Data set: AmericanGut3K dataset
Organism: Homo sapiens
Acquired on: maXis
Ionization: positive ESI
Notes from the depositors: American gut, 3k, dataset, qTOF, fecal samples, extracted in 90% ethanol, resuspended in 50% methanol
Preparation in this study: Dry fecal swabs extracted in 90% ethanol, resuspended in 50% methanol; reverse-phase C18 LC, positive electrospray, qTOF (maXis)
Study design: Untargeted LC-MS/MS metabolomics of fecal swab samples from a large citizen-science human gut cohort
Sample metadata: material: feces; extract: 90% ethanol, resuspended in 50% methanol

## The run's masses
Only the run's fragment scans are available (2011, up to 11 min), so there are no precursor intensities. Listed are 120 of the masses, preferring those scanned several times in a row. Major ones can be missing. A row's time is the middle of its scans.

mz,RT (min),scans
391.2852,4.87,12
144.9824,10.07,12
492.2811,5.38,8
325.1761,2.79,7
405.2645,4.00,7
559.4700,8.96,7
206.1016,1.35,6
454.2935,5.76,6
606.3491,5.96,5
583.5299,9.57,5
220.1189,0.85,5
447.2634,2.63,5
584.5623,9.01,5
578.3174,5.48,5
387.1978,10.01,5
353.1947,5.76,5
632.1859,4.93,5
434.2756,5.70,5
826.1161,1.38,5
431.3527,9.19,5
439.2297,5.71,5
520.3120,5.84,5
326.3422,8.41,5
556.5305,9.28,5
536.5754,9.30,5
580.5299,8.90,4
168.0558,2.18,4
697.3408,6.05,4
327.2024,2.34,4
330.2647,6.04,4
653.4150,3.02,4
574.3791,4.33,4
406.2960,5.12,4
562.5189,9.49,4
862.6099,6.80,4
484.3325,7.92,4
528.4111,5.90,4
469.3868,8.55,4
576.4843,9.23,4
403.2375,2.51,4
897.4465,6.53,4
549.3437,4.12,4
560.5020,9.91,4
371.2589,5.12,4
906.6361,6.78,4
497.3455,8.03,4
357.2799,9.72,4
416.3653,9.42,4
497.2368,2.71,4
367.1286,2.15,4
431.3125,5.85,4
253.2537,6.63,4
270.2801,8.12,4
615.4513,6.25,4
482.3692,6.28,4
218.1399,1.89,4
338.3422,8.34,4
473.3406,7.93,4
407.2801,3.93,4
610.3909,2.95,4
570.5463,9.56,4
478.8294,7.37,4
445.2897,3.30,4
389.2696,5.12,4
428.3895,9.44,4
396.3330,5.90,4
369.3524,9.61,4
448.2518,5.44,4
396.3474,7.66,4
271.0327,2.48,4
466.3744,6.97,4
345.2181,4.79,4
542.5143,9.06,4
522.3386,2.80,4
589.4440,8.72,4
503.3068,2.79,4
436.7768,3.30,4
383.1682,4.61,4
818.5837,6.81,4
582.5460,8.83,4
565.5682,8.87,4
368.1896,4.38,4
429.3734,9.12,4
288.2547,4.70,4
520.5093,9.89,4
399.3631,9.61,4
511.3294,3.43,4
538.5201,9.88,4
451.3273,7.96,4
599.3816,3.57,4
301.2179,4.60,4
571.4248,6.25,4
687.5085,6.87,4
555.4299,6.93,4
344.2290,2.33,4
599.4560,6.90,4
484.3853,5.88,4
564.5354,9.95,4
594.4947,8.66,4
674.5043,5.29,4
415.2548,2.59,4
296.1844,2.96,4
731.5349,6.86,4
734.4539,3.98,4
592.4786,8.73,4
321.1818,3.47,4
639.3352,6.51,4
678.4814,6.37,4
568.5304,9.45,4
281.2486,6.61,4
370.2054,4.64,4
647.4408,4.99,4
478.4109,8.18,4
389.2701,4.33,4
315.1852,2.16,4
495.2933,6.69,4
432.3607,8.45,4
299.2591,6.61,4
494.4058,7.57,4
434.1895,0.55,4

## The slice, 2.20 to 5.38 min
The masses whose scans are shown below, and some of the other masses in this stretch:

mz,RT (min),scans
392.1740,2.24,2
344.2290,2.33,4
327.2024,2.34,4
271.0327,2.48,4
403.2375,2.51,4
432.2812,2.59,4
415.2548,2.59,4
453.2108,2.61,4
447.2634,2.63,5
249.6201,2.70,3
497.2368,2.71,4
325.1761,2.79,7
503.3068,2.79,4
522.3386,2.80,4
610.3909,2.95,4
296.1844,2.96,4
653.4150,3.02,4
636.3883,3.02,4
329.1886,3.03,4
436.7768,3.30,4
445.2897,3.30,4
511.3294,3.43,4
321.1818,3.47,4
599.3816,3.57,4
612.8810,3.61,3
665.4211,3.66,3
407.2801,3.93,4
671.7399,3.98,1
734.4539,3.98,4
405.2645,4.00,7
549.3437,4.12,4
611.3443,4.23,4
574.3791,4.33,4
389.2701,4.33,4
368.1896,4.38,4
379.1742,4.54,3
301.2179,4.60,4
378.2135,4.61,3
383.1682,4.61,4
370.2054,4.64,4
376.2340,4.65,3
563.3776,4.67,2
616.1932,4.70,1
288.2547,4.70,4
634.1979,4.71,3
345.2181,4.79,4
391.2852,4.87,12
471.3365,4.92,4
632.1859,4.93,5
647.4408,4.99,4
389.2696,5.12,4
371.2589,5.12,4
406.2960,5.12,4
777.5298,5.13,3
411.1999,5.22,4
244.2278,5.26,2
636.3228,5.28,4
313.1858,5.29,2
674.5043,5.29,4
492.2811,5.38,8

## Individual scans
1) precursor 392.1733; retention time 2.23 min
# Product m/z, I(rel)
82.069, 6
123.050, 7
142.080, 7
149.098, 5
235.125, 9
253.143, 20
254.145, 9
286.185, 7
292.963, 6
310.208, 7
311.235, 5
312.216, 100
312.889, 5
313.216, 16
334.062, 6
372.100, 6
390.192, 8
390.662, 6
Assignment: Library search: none. No formula scored well. Losses from the precursor: SO3 to 312.216. Fragments with one fitting formula: 149.098 C10H13O+.

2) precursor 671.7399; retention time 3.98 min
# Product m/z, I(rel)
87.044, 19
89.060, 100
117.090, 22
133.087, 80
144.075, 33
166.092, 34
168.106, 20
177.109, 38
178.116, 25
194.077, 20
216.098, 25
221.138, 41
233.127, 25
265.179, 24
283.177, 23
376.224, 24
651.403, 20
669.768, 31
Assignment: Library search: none. No formula scored well. Fragments with one fitting formula: 89.060 C4H9O2+, 87.044 C4H7O2+.

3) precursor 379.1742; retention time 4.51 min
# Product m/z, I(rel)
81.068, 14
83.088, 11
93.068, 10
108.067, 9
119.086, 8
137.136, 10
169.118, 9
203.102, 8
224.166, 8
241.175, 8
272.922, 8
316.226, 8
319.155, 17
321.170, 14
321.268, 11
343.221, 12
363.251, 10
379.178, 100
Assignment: Ion formula C18H28NaO7+; adduct and structure open. A better scan would help confirm this.

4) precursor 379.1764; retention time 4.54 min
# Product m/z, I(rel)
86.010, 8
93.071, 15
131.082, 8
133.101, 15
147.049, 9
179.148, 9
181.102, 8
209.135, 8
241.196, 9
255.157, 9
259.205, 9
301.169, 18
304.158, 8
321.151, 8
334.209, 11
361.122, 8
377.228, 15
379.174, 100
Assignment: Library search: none. No formula scored well. Fragments with one fitting formula: 131.082 C5H11N2O2+, 93.071 C7H9+.

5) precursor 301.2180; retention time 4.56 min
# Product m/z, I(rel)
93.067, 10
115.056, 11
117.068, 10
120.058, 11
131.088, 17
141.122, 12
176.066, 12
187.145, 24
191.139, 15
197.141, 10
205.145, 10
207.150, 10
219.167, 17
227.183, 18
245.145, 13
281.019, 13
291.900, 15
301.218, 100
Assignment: Ion formula probably C20H29O2+. A better scan would help confirm this. Much of the strong signal is not assigned to this ion.

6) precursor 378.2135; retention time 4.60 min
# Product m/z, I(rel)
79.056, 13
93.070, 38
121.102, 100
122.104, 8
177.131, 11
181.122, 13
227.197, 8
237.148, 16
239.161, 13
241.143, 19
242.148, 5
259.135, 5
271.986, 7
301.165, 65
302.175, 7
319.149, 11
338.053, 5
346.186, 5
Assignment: Ion formula probably C17H32NO8+. A better scan would help confirm this. (p = 0.78).
Fragment ions: m/z 93.070 C7H9+; m/z 121.102 C9H13+; m/z 259.135 C16H19O3+; m/z 301.165 C15H25O6+ (loss of C2H7NO2)

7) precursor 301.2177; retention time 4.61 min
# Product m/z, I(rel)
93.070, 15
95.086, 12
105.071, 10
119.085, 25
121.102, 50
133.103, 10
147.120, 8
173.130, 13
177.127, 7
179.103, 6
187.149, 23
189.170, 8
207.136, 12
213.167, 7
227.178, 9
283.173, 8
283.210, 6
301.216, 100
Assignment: Ion formula C20H29O2+; adduct and structure open.

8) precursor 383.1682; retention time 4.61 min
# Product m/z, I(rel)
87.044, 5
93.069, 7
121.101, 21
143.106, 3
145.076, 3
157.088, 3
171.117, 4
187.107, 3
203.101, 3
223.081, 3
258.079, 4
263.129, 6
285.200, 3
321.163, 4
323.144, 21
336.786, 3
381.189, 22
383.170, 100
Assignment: Ion formula probably C17H28NaO8+. A better scan would help confirm this.

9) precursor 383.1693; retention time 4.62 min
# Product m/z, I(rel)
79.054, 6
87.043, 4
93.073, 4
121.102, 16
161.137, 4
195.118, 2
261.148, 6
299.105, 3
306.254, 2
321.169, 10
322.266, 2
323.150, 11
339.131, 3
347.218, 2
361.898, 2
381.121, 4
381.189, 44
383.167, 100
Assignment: Likely formula C17H28O8 ([M+Na]+, ion C17H28NaO8+). (p = 0.92).
Chance of each structure for C17H28O8 [M+Na]+: 0.24 4,6,8-triacetyloxynonan-2-yl acetate, CC(=O)OC(C)CC(CC(CC(C)OC(C)=O)OC(C)=O)OC(C)=O; 0.23 [5-acetyloxy-3,3-bis(2-acetyloxyethyl)pentyl] acetate, CC(=O)OCCC(CCOC(C)=O)(CCOC(C)=O)CCOC(C)=O; 0.08 [(2R,3R,4R,5S)-3,4,5-triacetyloxynonan-2-yl] acetate, CCCCC(OC(C)=O)C(OC(C)=O)C(OC(C)=O)C(C)OC(C)=O; 0.45 none of these
Fragment ions: m/z 79.054 C6H7+; m/z 121.102 C9H13+; m/z 195.118 C15H15+; m/z 261.148 C14H22NaO3+; m/z 321.169 C16H26NaO5+ (loss of CH2O3); m/z 383.167 C17H28NaO8+ precursor

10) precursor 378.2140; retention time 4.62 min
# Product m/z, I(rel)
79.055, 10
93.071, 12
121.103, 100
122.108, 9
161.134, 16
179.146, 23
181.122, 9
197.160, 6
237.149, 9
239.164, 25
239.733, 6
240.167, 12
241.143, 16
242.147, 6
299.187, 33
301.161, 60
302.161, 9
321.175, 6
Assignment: Elutes with scan 9, and the two masses fit one molecule, C17H28O8, as [M+Na]+ there and [M+NH4]+ here. That would make the ion C17H32NO8+.
Fragment ions: m/z 79.055 C6H7+; m/z 93.071 C7H9+; m/z 121.103 C9H13+; m/z 161.134 C12H17+; m/z 181.122 C11H17O2+; m/z 237.149 C14H21O3+; m/z 299.187 C16H27O5+ (loss of CH5NO3); m/z 302.161 C14H24NO6+ (loss of C3H8O2)

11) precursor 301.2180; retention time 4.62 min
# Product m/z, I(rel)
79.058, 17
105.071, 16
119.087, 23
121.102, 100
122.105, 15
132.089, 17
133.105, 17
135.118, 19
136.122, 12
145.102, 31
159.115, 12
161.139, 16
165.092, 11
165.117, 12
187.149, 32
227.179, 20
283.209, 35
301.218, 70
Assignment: Ion formula probably C20H29O2+.

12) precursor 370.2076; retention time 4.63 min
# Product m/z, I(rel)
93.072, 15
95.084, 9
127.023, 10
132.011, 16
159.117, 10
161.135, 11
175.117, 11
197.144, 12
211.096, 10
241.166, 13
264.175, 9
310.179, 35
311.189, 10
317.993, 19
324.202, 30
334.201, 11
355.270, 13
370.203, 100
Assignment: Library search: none. No formula scored well. Losses from the precursor: CH2O2 to 324.202, C5H7NO3 to 241.166. Fragments with one fitting formula: 159.117 C12H15+.

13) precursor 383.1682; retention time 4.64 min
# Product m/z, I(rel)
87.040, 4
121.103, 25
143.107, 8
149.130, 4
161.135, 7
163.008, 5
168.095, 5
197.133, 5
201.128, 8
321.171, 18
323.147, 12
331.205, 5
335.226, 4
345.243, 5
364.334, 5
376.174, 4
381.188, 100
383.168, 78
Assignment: Ion formula probably C17H28NaO8+.

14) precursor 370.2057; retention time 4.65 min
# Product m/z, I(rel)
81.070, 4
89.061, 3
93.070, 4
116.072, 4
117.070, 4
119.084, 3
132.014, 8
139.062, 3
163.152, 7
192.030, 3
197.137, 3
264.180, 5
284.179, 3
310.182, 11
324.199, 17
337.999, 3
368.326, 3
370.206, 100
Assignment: Ion formula probably C19H32NO4S+. A better scan would help confirm this.

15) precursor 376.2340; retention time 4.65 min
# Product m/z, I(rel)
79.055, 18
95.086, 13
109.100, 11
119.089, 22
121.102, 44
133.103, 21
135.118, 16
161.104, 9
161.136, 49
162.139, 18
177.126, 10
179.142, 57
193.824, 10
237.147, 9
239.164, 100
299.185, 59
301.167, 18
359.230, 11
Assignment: Ion formula C18H34NO7+; adduct and structure open. A better scan would help confirm this.

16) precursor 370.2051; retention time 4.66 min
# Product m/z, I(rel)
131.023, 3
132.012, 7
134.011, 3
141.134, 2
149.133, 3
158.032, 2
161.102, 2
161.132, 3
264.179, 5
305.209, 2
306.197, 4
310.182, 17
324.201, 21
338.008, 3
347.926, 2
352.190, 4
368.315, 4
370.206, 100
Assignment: Ion formula probably C19H32NO4S+. A better scan would help confirm this.

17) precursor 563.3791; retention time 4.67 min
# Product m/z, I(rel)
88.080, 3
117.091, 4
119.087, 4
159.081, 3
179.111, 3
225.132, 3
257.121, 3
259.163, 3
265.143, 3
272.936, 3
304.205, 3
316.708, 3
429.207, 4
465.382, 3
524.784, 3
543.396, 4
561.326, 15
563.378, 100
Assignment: Ion formula C27H56NaO10+; adduct and structure open. This ion alone may not settle the call.

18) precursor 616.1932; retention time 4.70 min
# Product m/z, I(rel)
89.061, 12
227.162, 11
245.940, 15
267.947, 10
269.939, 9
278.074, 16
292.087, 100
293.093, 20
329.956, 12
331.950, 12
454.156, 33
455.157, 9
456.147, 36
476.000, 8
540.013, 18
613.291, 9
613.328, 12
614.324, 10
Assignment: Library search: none. No formula scored well. Losses from the precursor: C12H20O10 to 292.087. Fragments with one fitting formula: 89.061 C4H9O2+.

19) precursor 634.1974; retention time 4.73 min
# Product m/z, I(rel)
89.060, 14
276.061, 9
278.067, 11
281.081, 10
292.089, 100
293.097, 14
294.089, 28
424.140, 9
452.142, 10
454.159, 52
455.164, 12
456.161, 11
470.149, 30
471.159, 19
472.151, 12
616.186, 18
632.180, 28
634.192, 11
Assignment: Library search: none. Ranked ion formulas (unconfirmed): C24H37NNaO17+ 0.48; C19H41NO20P+ 0.25. Fragments with one fitting formula: 89.060 C4H9O2+.

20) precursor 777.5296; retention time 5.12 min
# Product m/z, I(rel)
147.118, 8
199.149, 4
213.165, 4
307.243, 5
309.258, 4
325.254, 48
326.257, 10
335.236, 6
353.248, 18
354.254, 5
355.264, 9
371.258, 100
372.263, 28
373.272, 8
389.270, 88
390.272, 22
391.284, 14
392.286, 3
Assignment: Ion formula C48H73O8+; adduct and structure open. (p = 1.00). Likely class: Steroids and steroid derivatives.
Fragment ions: m/z 147.118 C11H15+; m/z 307.243 C23H31+; m/z 309.258 C23H33+; m/z 325.254 C23H33O+; m/z 353.248 C24H33O2+; m/z 355.264 C24H35O2+; m/z 371.258 C24H35O3+; m/z 389.270 C24H37O4+

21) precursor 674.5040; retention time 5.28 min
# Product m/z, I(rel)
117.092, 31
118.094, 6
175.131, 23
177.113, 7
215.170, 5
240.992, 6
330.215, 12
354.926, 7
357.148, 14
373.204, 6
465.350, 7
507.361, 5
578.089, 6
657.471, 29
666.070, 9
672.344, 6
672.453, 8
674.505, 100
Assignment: Ion formula C33H72NO12+; adduct and structure open. A better scan would help confirm this.

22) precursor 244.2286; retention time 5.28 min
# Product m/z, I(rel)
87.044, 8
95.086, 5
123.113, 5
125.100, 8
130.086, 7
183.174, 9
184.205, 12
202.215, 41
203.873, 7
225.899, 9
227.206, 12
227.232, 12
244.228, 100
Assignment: Ion formula C14H30NO2+; adduct and structure open. A better scan would help confirm this.

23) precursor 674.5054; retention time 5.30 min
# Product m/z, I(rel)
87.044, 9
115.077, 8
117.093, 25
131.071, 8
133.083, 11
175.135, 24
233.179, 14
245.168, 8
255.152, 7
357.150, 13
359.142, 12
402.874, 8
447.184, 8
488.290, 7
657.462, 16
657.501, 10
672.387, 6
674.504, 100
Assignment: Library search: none. No formula scored well. Fragments with one fitting formula: 115.077 C6H11O2+, 87.044 C4H7O2+.

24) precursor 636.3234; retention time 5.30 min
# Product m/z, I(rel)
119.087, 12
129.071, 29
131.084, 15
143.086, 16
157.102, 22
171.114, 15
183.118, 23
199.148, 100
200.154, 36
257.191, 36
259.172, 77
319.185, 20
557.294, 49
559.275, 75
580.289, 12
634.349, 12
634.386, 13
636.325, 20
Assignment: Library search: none. No formula scored well. Fragments with one fitting formula: 157.102 C12H13+, 143.086 C11H11+, 129.071 C10H9+, 119.087 C9H11+.

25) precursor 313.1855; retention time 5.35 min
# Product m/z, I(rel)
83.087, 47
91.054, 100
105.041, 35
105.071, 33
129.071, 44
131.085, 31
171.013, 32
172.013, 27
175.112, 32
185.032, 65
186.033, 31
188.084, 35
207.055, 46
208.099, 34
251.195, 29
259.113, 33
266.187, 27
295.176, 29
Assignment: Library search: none. No formula scored well. Losses from the precursor: H2O to 295.176. Fragments with one fitting formula: 105.071 C8H9+, 91.054 C7H7+, 83.087 C6H11+.

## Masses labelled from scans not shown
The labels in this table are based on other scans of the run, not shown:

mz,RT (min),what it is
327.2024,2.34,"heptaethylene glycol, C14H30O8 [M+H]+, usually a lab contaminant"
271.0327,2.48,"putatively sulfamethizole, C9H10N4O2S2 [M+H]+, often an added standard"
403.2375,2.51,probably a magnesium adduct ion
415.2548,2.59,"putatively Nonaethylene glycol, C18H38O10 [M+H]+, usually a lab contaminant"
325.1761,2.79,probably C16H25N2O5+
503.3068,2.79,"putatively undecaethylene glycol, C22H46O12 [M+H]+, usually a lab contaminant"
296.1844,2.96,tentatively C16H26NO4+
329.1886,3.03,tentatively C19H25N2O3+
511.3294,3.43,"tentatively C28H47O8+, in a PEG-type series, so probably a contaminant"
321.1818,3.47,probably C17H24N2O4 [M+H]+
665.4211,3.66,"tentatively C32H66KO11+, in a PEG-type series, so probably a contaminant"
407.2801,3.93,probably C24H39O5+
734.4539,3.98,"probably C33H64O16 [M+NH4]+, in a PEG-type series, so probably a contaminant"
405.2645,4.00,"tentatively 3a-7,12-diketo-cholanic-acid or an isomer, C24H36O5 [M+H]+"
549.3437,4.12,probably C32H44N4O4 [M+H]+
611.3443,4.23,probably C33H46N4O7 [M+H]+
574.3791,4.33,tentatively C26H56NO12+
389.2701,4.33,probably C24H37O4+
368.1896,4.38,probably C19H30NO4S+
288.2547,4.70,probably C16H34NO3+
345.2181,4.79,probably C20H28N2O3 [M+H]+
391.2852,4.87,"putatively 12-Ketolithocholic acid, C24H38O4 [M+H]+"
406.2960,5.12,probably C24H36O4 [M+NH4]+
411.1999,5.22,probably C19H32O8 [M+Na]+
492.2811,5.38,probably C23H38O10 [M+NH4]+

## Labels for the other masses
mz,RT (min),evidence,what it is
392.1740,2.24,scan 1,unassigned
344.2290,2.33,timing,"probably [M+NH4]+ of the molecule that gives 327.2024 (heptaethylene glycol), usually a lab contaminant"
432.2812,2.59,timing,"probably [M+NH4]+ of the molecule that gives 415.2548 (putatively Nonaethylene glycol), usually a lab contaminant"
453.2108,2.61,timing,"probably [M+K]+ of the molecule that gives 415.2548 (putatively Nonaethylene glycol), usually a lab contaminant"
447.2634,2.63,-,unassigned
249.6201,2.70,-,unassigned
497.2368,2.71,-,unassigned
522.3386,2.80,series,"likely an ethoxylated polymer, one of a series with steps of C2H4O"
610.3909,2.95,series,"likely an ethoxylated polymer, one of a series with steps of C2H4O"
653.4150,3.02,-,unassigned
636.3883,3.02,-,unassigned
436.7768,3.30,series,"likely an ethoxylated polymer, one of a series with steps of C2H4O"
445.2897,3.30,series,"likely an ethoxylated polymer, one of a series with steps of C2H4O"
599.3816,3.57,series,"likely an ethoxylated polymer, one of a series with steps of C2H4O"
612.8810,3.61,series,"likely an ethoxylated polymer, one of a series with steps of C2H4O"
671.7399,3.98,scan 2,unassigned
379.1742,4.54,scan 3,probably C18H28NaO7+
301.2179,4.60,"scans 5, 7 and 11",tentatively C20H29O2+ (the spectrum may be mixed)
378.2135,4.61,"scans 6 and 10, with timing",probably [M+NH4]+ of the molecule that gives 383.1682 (C17H28O8)
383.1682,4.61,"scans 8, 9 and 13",probably C17H28O8 [M+Na]+
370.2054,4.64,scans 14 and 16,tentatively C19H32NO4S+
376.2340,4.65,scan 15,probably C18H34NO7+
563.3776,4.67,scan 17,probably C27H56NaO10+
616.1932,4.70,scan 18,unassigned
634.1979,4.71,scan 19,unassigned
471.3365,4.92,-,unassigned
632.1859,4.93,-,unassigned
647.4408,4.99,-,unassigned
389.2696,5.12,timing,probably [M+H]+ of the molecule that gives 406.2960 (C24H36O4)
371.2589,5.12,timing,probably [M+H-H2O]+ of the molecule that gives 406.2960 (C24H36O4)
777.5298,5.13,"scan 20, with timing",probably [2M+H]+ of the molecule that gives 406.2960 (C24H36O4)
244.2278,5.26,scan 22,probably C14H30NO2+
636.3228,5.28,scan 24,unassigned
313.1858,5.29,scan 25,unassigned
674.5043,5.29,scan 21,probably C33H72NO12+

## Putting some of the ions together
- At 2.34 min, 2 masses probably come from one molecule, heptaethylene glycol (C14H30O8), usually a lab contaminant: 327.2024 [M+H]+ and 344.2290 [M+NH4]+.
- At 2.59 min, 3 masses probably come from one molecule, putatively Nonaethylene glycol (C18H38O10), usually a lab contaminant: 415.2548 [M+H]+, 432.2812 [M+NH4]+ and 453.2108 [M+K]+.
- At 4.61 min, 2 masses probably come from one molecule, C17H28O8: 383.1682 [M+Na]+ and 378.2135 [M+NH4]+.
- At 5.12 min, 4 masses probably come from one molecule, C24H36O4: 406.2960 [M+NH4]+, 389.2696 [M+H]+, 371.2589 [M+H-H2O]+ and 777.5298 [2M+H]+.